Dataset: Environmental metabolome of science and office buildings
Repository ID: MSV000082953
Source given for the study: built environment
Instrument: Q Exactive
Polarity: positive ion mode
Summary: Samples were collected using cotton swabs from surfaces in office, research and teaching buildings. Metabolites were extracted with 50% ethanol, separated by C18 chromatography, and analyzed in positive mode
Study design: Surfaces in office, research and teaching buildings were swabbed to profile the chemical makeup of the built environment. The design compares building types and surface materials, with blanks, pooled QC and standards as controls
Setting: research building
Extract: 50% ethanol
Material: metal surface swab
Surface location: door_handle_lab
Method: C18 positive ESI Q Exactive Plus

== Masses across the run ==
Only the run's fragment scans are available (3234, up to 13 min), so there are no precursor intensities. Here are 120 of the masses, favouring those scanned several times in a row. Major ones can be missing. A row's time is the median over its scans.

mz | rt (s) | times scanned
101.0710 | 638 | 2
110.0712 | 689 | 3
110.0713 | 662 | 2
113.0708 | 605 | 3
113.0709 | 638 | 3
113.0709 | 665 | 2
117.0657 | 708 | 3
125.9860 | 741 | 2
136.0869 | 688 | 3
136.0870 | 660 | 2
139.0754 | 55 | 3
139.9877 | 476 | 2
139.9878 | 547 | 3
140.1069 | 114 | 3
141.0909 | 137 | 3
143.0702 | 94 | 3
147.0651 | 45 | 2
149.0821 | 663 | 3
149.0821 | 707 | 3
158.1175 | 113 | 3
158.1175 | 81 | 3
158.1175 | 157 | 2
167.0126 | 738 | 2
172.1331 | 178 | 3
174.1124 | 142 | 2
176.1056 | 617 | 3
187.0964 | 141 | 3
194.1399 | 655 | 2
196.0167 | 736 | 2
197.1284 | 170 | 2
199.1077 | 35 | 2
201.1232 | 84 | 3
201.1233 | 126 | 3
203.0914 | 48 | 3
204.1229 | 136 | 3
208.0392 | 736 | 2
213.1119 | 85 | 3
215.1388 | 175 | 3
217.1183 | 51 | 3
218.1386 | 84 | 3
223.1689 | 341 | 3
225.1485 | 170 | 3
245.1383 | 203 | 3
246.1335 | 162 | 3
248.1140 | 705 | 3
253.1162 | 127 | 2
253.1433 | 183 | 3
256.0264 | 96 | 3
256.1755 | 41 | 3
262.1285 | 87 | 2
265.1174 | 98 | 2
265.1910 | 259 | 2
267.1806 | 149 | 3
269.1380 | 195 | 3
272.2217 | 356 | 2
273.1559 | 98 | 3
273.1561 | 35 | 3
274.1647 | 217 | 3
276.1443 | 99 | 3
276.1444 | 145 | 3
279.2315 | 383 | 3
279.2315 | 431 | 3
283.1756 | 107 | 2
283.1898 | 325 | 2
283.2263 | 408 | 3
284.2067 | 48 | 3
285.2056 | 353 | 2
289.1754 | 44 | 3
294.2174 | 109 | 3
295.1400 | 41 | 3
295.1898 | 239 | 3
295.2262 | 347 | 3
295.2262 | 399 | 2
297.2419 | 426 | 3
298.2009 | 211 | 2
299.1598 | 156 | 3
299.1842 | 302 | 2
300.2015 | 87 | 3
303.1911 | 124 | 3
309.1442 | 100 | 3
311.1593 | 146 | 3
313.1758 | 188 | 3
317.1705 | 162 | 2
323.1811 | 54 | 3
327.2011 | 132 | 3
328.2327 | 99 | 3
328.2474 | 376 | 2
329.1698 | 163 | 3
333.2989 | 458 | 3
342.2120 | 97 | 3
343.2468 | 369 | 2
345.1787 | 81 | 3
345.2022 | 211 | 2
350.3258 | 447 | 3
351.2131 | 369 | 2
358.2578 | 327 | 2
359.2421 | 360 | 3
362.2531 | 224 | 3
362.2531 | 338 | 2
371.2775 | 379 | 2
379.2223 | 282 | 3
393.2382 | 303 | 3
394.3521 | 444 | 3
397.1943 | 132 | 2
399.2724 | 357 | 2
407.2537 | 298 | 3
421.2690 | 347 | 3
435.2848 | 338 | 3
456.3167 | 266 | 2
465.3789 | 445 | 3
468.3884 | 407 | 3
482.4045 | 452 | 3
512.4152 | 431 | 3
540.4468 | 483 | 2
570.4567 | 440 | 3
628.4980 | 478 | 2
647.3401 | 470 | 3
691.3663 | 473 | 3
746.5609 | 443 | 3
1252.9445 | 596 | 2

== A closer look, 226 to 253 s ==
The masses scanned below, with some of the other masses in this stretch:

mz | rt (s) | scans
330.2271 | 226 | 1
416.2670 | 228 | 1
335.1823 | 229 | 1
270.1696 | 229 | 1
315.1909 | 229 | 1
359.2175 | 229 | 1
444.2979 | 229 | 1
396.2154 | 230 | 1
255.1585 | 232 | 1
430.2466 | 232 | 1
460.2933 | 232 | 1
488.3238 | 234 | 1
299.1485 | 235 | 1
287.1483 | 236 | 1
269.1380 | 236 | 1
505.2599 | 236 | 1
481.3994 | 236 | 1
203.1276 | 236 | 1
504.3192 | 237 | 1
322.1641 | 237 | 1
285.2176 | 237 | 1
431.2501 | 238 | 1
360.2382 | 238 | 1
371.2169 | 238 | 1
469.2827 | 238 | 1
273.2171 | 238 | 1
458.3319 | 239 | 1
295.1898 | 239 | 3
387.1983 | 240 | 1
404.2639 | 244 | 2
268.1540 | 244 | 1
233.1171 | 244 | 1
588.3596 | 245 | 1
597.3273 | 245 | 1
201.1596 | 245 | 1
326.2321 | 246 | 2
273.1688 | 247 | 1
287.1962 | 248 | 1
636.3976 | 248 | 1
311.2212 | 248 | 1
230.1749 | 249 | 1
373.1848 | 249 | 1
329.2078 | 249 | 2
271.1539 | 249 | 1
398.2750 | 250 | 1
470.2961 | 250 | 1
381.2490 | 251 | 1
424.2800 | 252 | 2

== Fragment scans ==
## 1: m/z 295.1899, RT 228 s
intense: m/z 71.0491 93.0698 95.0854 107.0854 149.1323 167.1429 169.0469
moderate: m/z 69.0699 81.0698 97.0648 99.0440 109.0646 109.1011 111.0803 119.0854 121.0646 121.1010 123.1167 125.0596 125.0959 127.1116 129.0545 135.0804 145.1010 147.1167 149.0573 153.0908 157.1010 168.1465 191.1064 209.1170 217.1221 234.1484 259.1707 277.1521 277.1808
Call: C17H27O4+; most likely C17H26O4 as [M+H]+. No structure assigned. Estimated probability 0.74.
Fragment ions:
- 217.1221 = C14H17O2+
- 209.1170 = C12H17O3+ loss of C5H10O
- 191.1064 = C12H15O2+
- 167.1429 = C11H19O+
- 157.1010 = C12H13+
- 153.0908 = C9H13O2+
- 149.1323 = C11H17+
- 147.1167 = C11H15+
- 145.1010 = C11H13+
- 135.0804 = C9H11O+
- 129.0545 = C6H9O3+
- 127.1116 = C8H15O+
- 125.0959 = C8H13O+
- 125.0596 = C7H9O2+
- 123.1167 = C9H15+
- 121.1010 = C9H13+
- 121.0646 = C8H9O+
- 119.0854 = C9H11+
- 111.0803 = C7H11O+
- 109.1011 = C8H13+
- 109.0646 = C7H9O+
- 107.0854 = C8H11+
- 99.0440 = C5H7O2+
- 97.0648 = C6H9O+
- 95.0854 = C7H11+
- 93.0698 = C7H9+
- 81.0698 = C6H9+
- 71.0491 = C4H7O+
- 69.0699 = C5H9+

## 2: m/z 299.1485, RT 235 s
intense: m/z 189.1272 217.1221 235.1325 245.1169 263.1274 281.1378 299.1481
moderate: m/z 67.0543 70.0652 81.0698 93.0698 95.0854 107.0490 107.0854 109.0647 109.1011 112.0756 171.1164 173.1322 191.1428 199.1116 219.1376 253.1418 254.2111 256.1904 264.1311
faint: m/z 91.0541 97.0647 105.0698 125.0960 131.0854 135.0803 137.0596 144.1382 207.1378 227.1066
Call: C15H23O6+; most likely C15H22O6 as [M+H]+. No structure assigned. Estimated probability 0.82.
Fragment ions:
- 299.1481 = precursor
- 281.1378 = C15H21O5+ loss of H2O
- 263.1274 = C15H19O4+ loss of 2 H2O
- 245.1169 = C15H17O3+ loss of 3 H2O
- 235.1325 = C14H19O3+ loss of CH2O2 + H2O
- 227.1066 = C15H15O2+
- 219.1376 = C14H19O2+ loss of CH4O4
- 217.1221 = C14H17O2+
- 207.1378 = C13H19O2+ loss of C2H4O4
- 199.1116 = C14H15O+
- 191.1428 = C13H19O+
- 189.1272 = C13H17O+
- 173.1322 = C13H17+
- 171.1164 = C13H15+
- 137.0596 = C8H9O2+
- 135.0803 = C9H11O+
- 131.0854 = C10H11+
- 125.0960 = C8H13O+
- 109.1011 = C8H13+
- 109.0647 = C7H9O+
- 107.0854 = C8H11+
- 107.0490 = C7H7O+
- 105.0698 = C8H9+
- 97.0647 = C6H9O+
- 95.0854 = C7H11+
- 93.0698 = C7H9+
- 91.0541 = C7H7+
- 81.0698 = C6H9+
- 67.0543 = C5H7+

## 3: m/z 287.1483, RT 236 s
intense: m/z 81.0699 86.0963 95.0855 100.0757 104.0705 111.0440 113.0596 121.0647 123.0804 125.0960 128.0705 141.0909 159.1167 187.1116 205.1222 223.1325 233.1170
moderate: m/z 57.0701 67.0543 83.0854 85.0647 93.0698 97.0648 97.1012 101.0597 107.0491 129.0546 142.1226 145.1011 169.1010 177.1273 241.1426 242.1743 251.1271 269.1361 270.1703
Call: Losses from the precursor: 3 H2O to 233.1170, CH2O2 + H2O to 223.1325, C6H10O4 to 141.0909, C6H10O5 to 125.0960. By mass alone: 142.1226 C8H16NO+, 141.0909 C8H13O2+, 129.0546 C6H9O3+, 128.0705 C6H10NO2+, 125.0960 C8H13O+, 123.0804 C8H11O+, 121.0647 C8H9O+, 113.0596 C6H9O2+, 111.0440 C6H7O2+, 107.0491 C7H7O+, 104.0705 C4H10NO2+, 101.0597 C5H9O2+, 100.0757 C5H10NO+, 97.1012 C7H13+, 97.0648 C6H9O+, 95.0855 C7H11+, 93.0698 C7H9+, 86.0963 C5H12N+, 85.0647 C5H9O+, 83.0854 C6H11+, 81.0699 C6H9+, 67.0543 C5H7+, 57.0701 C4H9+. Commonly read as 86.0963 (leucine or isoleucine immonium), though other structures fit.

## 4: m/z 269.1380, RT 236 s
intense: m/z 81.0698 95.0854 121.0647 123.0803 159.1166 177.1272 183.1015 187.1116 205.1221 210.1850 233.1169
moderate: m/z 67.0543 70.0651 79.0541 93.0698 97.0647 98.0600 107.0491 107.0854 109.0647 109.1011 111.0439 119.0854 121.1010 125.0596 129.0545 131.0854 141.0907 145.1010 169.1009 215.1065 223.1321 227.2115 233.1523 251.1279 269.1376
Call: Losses from the precursor: 2 H2O to 233.1169, CH2O2 to 223.1321, CH2O2 + H2O to 205.1221, C6H10O4 to 123.0803. By mass alone: 159.1166 C12H15+, 145.1010 C11H13+, 141.0907 C8H13O2+, 131.0854 C10H11+, 129.0545 C6H9O3+, 125.0596 C7H9O2+, 123.0803 C8H11O+, 121.1010 C9H13+, 121.0647 C8H9O+, 119.0854 C9H11+, 111.0439 C6H7O2+, 109.1011 C8H13+, 109.0647 C7H9O+, 107.0854 C8H11+, 107.0491 C7H7O+, 98.0600 C5H8NO+, 97.0647 C6H9O+, 95.0854 C7H11+, 93.0698 C7H9+, 81.0698 C6H9+, 79.0541 C6H7+, 70.0651 C4H8N+, 67.0543 C5H7+.

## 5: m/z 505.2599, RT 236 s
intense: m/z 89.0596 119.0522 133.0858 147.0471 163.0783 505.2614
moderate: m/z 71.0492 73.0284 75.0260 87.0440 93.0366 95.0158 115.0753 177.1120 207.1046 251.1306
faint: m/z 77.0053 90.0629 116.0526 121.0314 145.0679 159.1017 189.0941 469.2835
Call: Tentative composition C22H42NaO11+. This ion alone may not settle the call.

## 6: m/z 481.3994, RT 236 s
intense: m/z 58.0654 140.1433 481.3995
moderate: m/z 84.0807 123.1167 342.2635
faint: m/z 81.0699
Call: Level 2: Bis(2,2,6,6-tetramethyl-4-piperidyl)sebacate | C28H52N2O4 | [M+H]+ | CC1(C)CC(OC(=O)CCCCCCCCC(=O)OC2CC(C)(C)NC(C)(C)C2)CC(C)(C)N1. Class: Lipids and lipid-like molecules > Fatty Acyls.
Fragment ions:
- 481.3995 = precursor
- 342.2635 = C19H36NO4+
- 140.1433 = C9H18N+
- 123.1167 = C9H15+
- 84.0807 = C5H10N+ tetrahydropyridinium (piperidine type)
- 81.0699 = C6H9+
- 58.0654 = C3H8N+

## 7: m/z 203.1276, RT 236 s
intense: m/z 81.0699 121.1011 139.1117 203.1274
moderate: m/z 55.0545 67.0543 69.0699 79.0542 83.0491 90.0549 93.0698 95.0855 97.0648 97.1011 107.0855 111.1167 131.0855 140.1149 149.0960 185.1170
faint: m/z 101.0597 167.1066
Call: Level 2: Sebacic acid | C10H18O4 | [M+H]+ | O=C(O)CCCCCCCCC(=O)O. Class: Lipids and lipid-like molecules / Fatty Acyls.
Fragment ions:
- 203.1274 = precursor
- 149.0960 = C10H13O+ loss of 3 H2O
- 139.1117 = C9H15O+ loss of CH2O2 + H2O
- 131.0855 = C10H11+
- 121.1011 = C9H13+
- 111.1167 = C8H15+ loss of C2H4O4
- 107.0855 = C8H11+
- 97.1011 = C7H13+
- 97.0648 = C6H9O+
- 95.0855 = C7H11+
- 93.0698 = C7H9+
- 83.0491 = C5H7O+
- 81.0699 = C6H9+
- 79.0542 = C6H7+
- 69.0699 = C5H9+
- 67.0543 = C5H7+
- 55.0545 = C4H7+

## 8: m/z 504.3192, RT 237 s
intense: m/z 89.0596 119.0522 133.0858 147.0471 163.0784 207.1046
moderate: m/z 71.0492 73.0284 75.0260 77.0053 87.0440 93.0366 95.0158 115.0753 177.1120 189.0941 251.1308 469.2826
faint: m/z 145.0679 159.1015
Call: By mass alone: 133.0858 C6H13O3+, 115.0753 C6H11O2+, 89.0596 C4H9O2+, 87.0440 C4H7O2+, 73.0284 C3H5O2+, 71.0492 C4H7O+. Commonly read as 133.0858 (polyethylene glycol unit), 89.0596 (polyethylene glycol unit), though other structures fit.

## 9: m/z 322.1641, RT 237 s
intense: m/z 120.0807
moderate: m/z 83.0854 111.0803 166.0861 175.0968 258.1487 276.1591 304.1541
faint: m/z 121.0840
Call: C17H24NO5+; most likely C17H23NO5 as [M+H]+. No structure assigned. Estimated probability 0.96. Likely class: Carboxylic acids and derivatives.
Chance of each structure for C17H23NO5 [M+H]+:
- O=C(O)CCCCCCC(=O)NC(Cc1ccccc1)C(=O)O (in silico): 0.15
- something else: 0.85
Fragment ions:
- 304.1541 = C17H22NO4+ loss of H2O
- 276.1591 = C16H22NO3+ loss of CH2O2
- 258.1487 = C16H20NO2+ loss of CH2O2 + H2O
- 175.0968 = C8H15O4+
- 166.0861 = C9H12NO2+
- 120.0807 = C8H10N+
- 111.0803 = C7H11O+
- 83.0854 = C6H11+

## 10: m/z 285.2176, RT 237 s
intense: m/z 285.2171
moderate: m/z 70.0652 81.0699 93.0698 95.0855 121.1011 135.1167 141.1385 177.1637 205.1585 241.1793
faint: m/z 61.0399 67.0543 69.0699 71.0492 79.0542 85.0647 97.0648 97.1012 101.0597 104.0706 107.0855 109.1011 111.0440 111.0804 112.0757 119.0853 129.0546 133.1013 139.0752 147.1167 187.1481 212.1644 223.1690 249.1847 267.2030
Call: By mass alone: 147.1167 C11H15+, 141.1385 C8H17N2+, 135.1167 C10H15+, 133.1013 C10H13+, 129.0546 C6H9O3+, 121.1011 C9H13+, 119.0853 C9H11+, 112.0757 C6H10NO+, 111.0804 C7H11O+, 111.0440 C6H7O2+, 109.1011 C8H13+, 107.0855 C8H11+, 104.0706 C4H10NO2+, 101.0597 C5H9O2+, 97.1012 C7H13+, 97.0648 C6H9O+, 95.0855 C7H11+, 93.0698 C7H9+, 85.0647 C5H9O+, 81.0699 C6H9+, 79.0542 C6H7+, 71.0492 C4H7O+, 70.0652 C4H8N+, 69.0699 C5H9+, 67.0543 C5H7+. Commonly read as 70.0652 (proline immonium), though other structures fit. Ranked ion formulas (unconfirmed): C15H29N2O3+, score 0.38.

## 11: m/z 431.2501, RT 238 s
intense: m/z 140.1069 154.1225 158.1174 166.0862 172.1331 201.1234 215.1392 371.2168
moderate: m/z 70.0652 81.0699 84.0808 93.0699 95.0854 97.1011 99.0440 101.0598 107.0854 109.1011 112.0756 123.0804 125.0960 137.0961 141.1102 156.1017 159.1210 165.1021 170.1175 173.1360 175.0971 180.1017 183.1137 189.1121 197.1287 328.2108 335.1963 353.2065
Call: By mass alone: 172.1331 C9H18NO2+, 170.1175 C9H16NO2+, 165.1021 C9H13N2O+, 158.1174 C8H16NO2+, 156.1017 C8H14NO2+, 154.1225 C9H16NO+, 140.1069 C8H14NO+, 137.0961 C9H13O+, 125.0960 C8H13O+, 123.0804 C8H11O+, 112.0756 C6H10NO+, 109.1011 C8H13+, 107.0854 C8H11+, 101.0598 C5H9O2+, 99.0440 C5H7O2+, 97.1011 C7H13+, 95.0854 C7H11+, 93.0699 C7H9+, 84.0808 C5H10N+, 81.0699 C6H9+, 70.0652 C4H8N+. Commonly read as 70.0652 (proline immonium), though other structures fit. Ranked ion formulas (unconfirmed): C19H35N4O7+, score 0.22.

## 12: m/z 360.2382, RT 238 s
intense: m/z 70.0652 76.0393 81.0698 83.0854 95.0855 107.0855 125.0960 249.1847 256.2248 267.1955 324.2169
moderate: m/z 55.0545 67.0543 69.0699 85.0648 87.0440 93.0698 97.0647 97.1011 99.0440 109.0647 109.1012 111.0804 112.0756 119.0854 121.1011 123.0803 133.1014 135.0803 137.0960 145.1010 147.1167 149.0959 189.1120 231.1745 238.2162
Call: C18H34NO6+; most likely C18H33NO6 as [M+H]+. No structure assigned. Estimated probability 0.86.
Fragment ions:
- 324.2169 = C18H30NO4+ loss of 2 H2O
- 267.1955 = C16H27O3+ loss of C2H7NO3
- 249.1847 = C16H25O2+
- 238.2162 = C15H28NO+
- 231.1745 = C16H23O+
- 189.1120 = C9H17O4+
- 149.0959 = C10H13O+
- 147.1167 = C11H15+
- 145.1010 = C11H13+
- 137.0960 = C9H13O+
- 135.0803 = C9H11O+
- 133.1014 = C10H13+
- 125.0960 = C8H13O+
- 123.0803 = C8H11O+
- 121.1011 = C9H13+
- 119.0854 = C9H11+
- 112.0756 = C6H10NO+
- 111.0804 = C7H11O+
- 109.1012 = C8H13+
- 109.0647 = C7H9O+
- 107.0855 = C8H11+
- 99.0440 = C5H7O2+
- 97.1011 = C7H13+
- 97.0647 = C6H9O+
- 95.0855 = C7H11+
- 93.0698 = C7H9+
- 87.0440 = C4H7O2+
- 85.0648 = C5H9O+
- 83.0854 = C6H11+
- 81.0698 = C6H9+
- 76.0393 = C2H6NO2+
- 70.0652 = C4H8N+
- 69.0699 = C5H9+
- 67.0543 = C5H7+
- 55.0545 = C4H7+

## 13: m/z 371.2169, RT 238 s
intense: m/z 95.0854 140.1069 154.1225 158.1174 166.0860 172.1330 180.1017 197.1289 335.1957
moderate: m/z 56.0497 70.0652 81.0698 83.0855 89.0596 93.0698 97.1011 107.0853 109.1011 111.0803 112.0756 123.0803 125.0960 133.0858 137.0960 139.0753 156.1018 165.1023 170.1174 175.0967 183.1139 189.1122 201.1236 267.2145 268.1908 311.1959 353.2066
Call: Tentative composition C18H31N2O6+. Estimated probability 0.75.
Fragment ions:
- 353.2066 = C18H29N2O5+ loss of H2O
- 335.1957 = C18H27N2O4+ loss of 2 H2O
- 311.1959 = C16H27N2O4+ loss of C2H4O2
- 268.1908 = C15H26NO3+
- 201.1236 = C9H17N2O3+
- 197.1289 = C10H17N2O2+
- 189.1122 = C9H17O4+
- 180.1017 = C10H14NO2+
- 175.0967 = C8H15O4+
- 172.1330 = C9H18NO2+
- 170.1174 = C9H16NO2+
- 166.0860 = C9H12NO2+
- 165.1023 = C9H13N2O+
- 158.1174 = C8H16NO2+
- 156.1018 = C8H14NO2+
- 154.1225 = C9H16NO+
- 140.1069 = C8H14NO+
- 139.0753 = C8H11O2+
- 137.0960 = C9H13O+
- 133.0858 = C6H13O3+
- 125.0960 = C8H13O+
- 123.0803 = C8H11O+
- 112.0756 = C6H10NO+
- 111.0803 = C7H11O+
- 109.1011 = C8H13+
- 107.0853 = C8H11+
- 97.1011 = C7H13+
- 95.0854 = C7H11+
- 93.0698 = C7H9+
- 89.0596 = C4H9O2+
- 83.0855 = C6H11+
- 81.0698 = C6H9+
- 70.0652 = C4H8N+
- 56.0497 = C3H6N+

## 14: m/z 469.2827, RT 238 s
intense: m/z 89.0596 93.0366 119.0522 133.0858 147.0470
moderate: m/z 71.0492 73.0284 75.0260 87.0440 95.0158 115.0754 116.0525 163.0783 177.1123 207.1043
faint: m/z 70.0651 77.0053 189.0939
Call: By mass alone: 133.0858 C6H13O3+, 115.0754 C6H11O2+, 89.0596 C4H9O2+, 87.0440 C4H7O2+, 73.0284 C3H5O2+, 71.0492 C4H7O+. Commonly read as 133.0858 (polyethylene glycol unit), 89.0596 (polyethylene glycol unit), though other structures fit. Ranked ion formulas (unconfirmed): C22H45O8S+, score 0.14.

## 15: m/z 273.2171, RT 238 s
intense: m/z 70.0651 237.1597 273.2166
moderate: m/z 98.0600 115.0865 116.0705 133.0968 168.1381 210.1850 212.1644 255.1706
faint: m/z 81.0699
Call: C14H28N2O3, [M+H]+: Ornithine-C9:0 or an isomer (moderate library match). CCCCCCCCC(=O)NC(CCCN)C(=O)O.
Fragment ions:
- 273.2166 = precursor
- 133.0968 = C5H13N2O2+
- 116.0705 = C5H10NO2+
- 115.0865 = C5H11N2O+
- 98.0600 = C5H8NO+
- 81.0699 = C6H9+
- 70.0651 = C4H8N+

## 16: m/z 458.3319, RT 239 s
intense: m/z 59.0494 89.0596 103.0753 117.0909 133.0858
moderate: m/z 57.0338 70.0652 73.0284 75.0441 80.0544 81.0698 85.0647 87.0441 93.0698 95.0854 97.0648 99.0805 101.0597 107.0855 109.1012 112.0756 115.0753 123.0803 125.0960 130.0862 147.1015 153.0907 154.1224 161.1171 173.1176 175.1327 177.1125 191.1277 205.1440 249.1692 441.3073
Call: C21H48NO9+; most likely C21H44O9 as [M+NH4]+. No structure assigned. Estimated probability 0.90. Likely class: Organooxygen compounds.
Chance of each structure for C21H44O9 [M+NH4]+:
- CCCCOCCOCCOCCOCCOCCOCCOCCOCCOC: 0.17
- something else: 0.83
Fragment ions:
- 249.1692 = C12H25O5+
- 205.1440 = C10H21O4+
- 191.1277 = C9H19O4+
- 177.1125 = C8H17O4+
- 175.1327 = C9H19O3+
- 173.1176 = C9H17O3+
- 161.1171 = C8H17O3+
- 154.1224 = C9H16NO+
- 153.0907 = C9H13O2+
- 147.1015 = C7H15O3+
- 133.0858 = C6H13O3+
- 125.0960 = C8H13O+
- 123.0803 = C8H11O+
- 117.0909 = C6H13O2+
- 115.0753 = C6H11O2+
- 109.1012 = C8H13+
- 107.0855 = C8H11+
- 103.0753 = C5H11O2+
- 101.0597 = C5H9O2+
- 99.0805 = C6H11O+
- 97.0648 = C6H9O+
- 95.0854 = C7H11+
- 93.0698 = C7H9+
- 89.0596 = C4H9O2+
- 87.0441 = C4H7O2+
- 85.0647 = C5H9O+
- 81.0698 = C6H9+
- 75.0441 = C3H7O2+
- 73.0284 = C3H5O2+
- 59.0494 = C3H7O+
- 57.0338 = C3H5O+

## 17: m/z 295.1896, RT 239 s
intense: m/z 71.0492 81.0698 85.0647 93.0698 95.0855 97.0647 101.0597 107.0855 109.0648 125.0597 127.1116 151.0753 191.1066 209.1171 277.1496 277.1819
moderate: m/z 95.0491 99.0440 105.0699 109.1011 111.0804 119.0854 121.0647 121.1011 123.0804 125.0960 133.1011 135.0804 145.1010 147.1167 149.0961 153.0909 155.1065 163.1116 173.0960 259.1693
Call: Losses from the precursor: 2 H2O to 259.1693. By mass alone: 163.1116 C11H15O+, 155.1065 C9H15O2+, 149.0961 C10H13O+, 147.1167 C11H15+, 145.1010 C11H13+, 135.0804 C9H11O+, 133.1011 C10H13+, 127.1116 C8H15O+, 125.0960 C8H13O+, 125.0597 C7H9O2+, 123.0804 C8H11O+, 121.1011 C9H13+, 121.0647 C8H9O+, 119.0854 C9H11+, 111.0804 C7H11O+, 109.1011 C8H13+, 109.0648 C7H9O+, 107.0855 C8H11+, 105.0699 C8H9+, 101.0597 C5H9O2+, 99.0440 C5H7O2+, 97.0647 C6H9O+, 95.0855 C7H11+, 95.0491 C6H7O+, 93.0698 C7H9+, 85.0647 C5H9O+, 81.0698 C6H9+, 71.0492 C4H7O+.

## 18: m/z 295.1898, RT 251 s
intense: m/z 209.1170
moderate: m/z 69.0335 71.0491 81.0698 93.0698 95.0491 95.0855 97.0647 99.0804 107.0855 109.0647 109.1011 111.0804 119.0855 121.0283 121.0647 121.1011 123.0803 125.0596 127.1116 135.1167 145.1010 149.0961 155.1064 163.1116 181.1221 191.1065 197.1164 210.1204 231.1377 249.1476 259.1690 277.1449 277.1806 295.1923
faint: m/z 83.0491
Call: The ion is C17H27O4+. Estimated probability 1.00.
Fragment ions:
- 295.1923 = precursor
- 277.1806 = C17H25O3+ loss of H2O
- 259.1690 = C17H23O2+ loss of 2 H2O
- 249.1476 = C15H21O3+ loss of C2H6O
- 231.1377 = C15H19O2+
- 209.1170 = C12H17O3+ loss of C5H10O
- 197.1164 = C11H17O3+ loss of C6H10O
- 191.1065 = C12H15O2+
- 181.1221 = C11H17O2+
- 163.1116 = C11H15O+
- 155.1064 = C9H15O2+
- 149.0961 = C10H13O+
- 145.1010 = C11H13+
- 135.1167 = C10H15+
- 127.1116 = C8H15O+
- 125.0596 = C7H9O2+
- 123.0803 = C8H11O+
- 121.1011 = C9H13+
- 121.0647 = C8H9O+
- 121.0283 = C7H5O2+
- 119.0855 = C9H11+
- 111.0804 = C7H11O+
- 109.1011 = C8H13+
- 109.0647 = C7H9O+
- 107.0855 = C8H11+
- 99.0804 = C6H11O+
- 97.0647 = C6H9O+
- 95.0855 = C7H11+
- 95.0491 = C6H7O+
- 93.0698 = C7H9+
- 83.0491 = C5H7O+
- 81.0698 = C6H9+
- 71.0491 = C4H7O+
- 69.0335 = C4H5O+

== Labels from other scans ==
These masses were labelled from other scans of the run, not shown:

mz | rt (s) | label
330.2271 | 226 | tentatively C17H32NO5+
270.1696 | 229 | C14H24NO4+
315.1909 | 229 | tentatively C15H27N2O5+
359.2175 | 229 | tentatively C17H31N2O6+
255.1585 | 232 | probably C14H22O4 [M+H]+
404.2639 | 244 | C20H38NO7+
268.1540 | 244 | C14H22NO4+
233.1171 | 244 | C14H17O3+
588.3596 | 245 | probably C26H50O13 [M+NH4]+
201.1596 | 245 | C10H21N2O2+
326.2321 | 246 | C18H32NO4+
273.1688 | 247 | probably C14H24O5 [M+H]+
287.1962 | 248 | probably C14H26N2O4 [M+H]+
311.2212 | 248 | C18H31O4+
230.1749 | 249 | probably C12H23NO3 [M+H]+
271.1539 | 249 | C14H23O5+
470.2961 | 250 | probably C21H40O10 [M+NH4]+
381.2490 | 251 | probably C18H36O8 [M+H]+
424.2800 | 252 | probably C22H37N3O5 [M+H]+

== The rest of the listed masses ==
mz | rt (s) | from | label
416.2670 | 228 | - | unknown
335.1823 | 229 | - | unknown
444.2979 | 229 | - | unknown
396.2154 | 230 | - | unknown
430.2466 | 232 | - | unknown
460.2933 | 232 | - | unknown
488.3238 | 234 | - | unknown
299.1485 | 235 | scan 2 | probably C15H22O6 [M+H]+
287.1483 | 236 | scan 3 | unknown
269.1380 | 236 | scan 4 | unknown
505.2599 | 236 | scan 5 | tentatively C22H42NaO11+
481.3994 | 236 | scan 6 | putatively Bis(2,2,6,6-tetramethyl-4-piperidyl)sebacate, C28H52N2O4 [M+H]+, usually a lab contaminant
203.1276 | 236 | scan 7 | putatively Sebacic acid, C10H18O4 [M+H]+
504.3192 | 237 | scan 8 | unknown
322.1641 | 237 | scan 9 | probably C17H23NO5 [M+H]+
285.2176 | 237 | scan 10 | unknown
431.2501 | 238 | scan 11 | unknown
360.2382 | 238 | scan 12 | probably C18H33NO6 [M+H]+
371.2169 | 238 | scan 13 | tentatively C18H31N2O6+
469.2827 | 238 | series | likely a PEG-type polymer or detergent, one of a series 44.026 Da apart in neutral mass
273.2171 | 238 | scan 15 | tentatively Ornithine-C9:0 or an isomer, C14H28N2O3 [M+H]+
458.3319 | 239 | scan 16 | probably C21H44O9 [M+NH4]+
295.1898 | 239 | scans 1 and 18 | probably C17H26O4 [M+H]+
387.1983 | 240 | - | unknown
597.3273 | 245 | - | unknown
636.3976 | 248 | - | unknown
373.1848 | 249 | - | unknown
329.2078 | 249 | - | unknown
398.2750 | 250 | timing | probably [M+NH4]+ of the molecule that gives 381.2490 (C18H36O8)

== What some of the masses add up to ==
- At 251 s, 2 masses probably come from one molecule, C18H36O8: 381.2490 [M+H]+ and 398.2750 [M+NH4]+.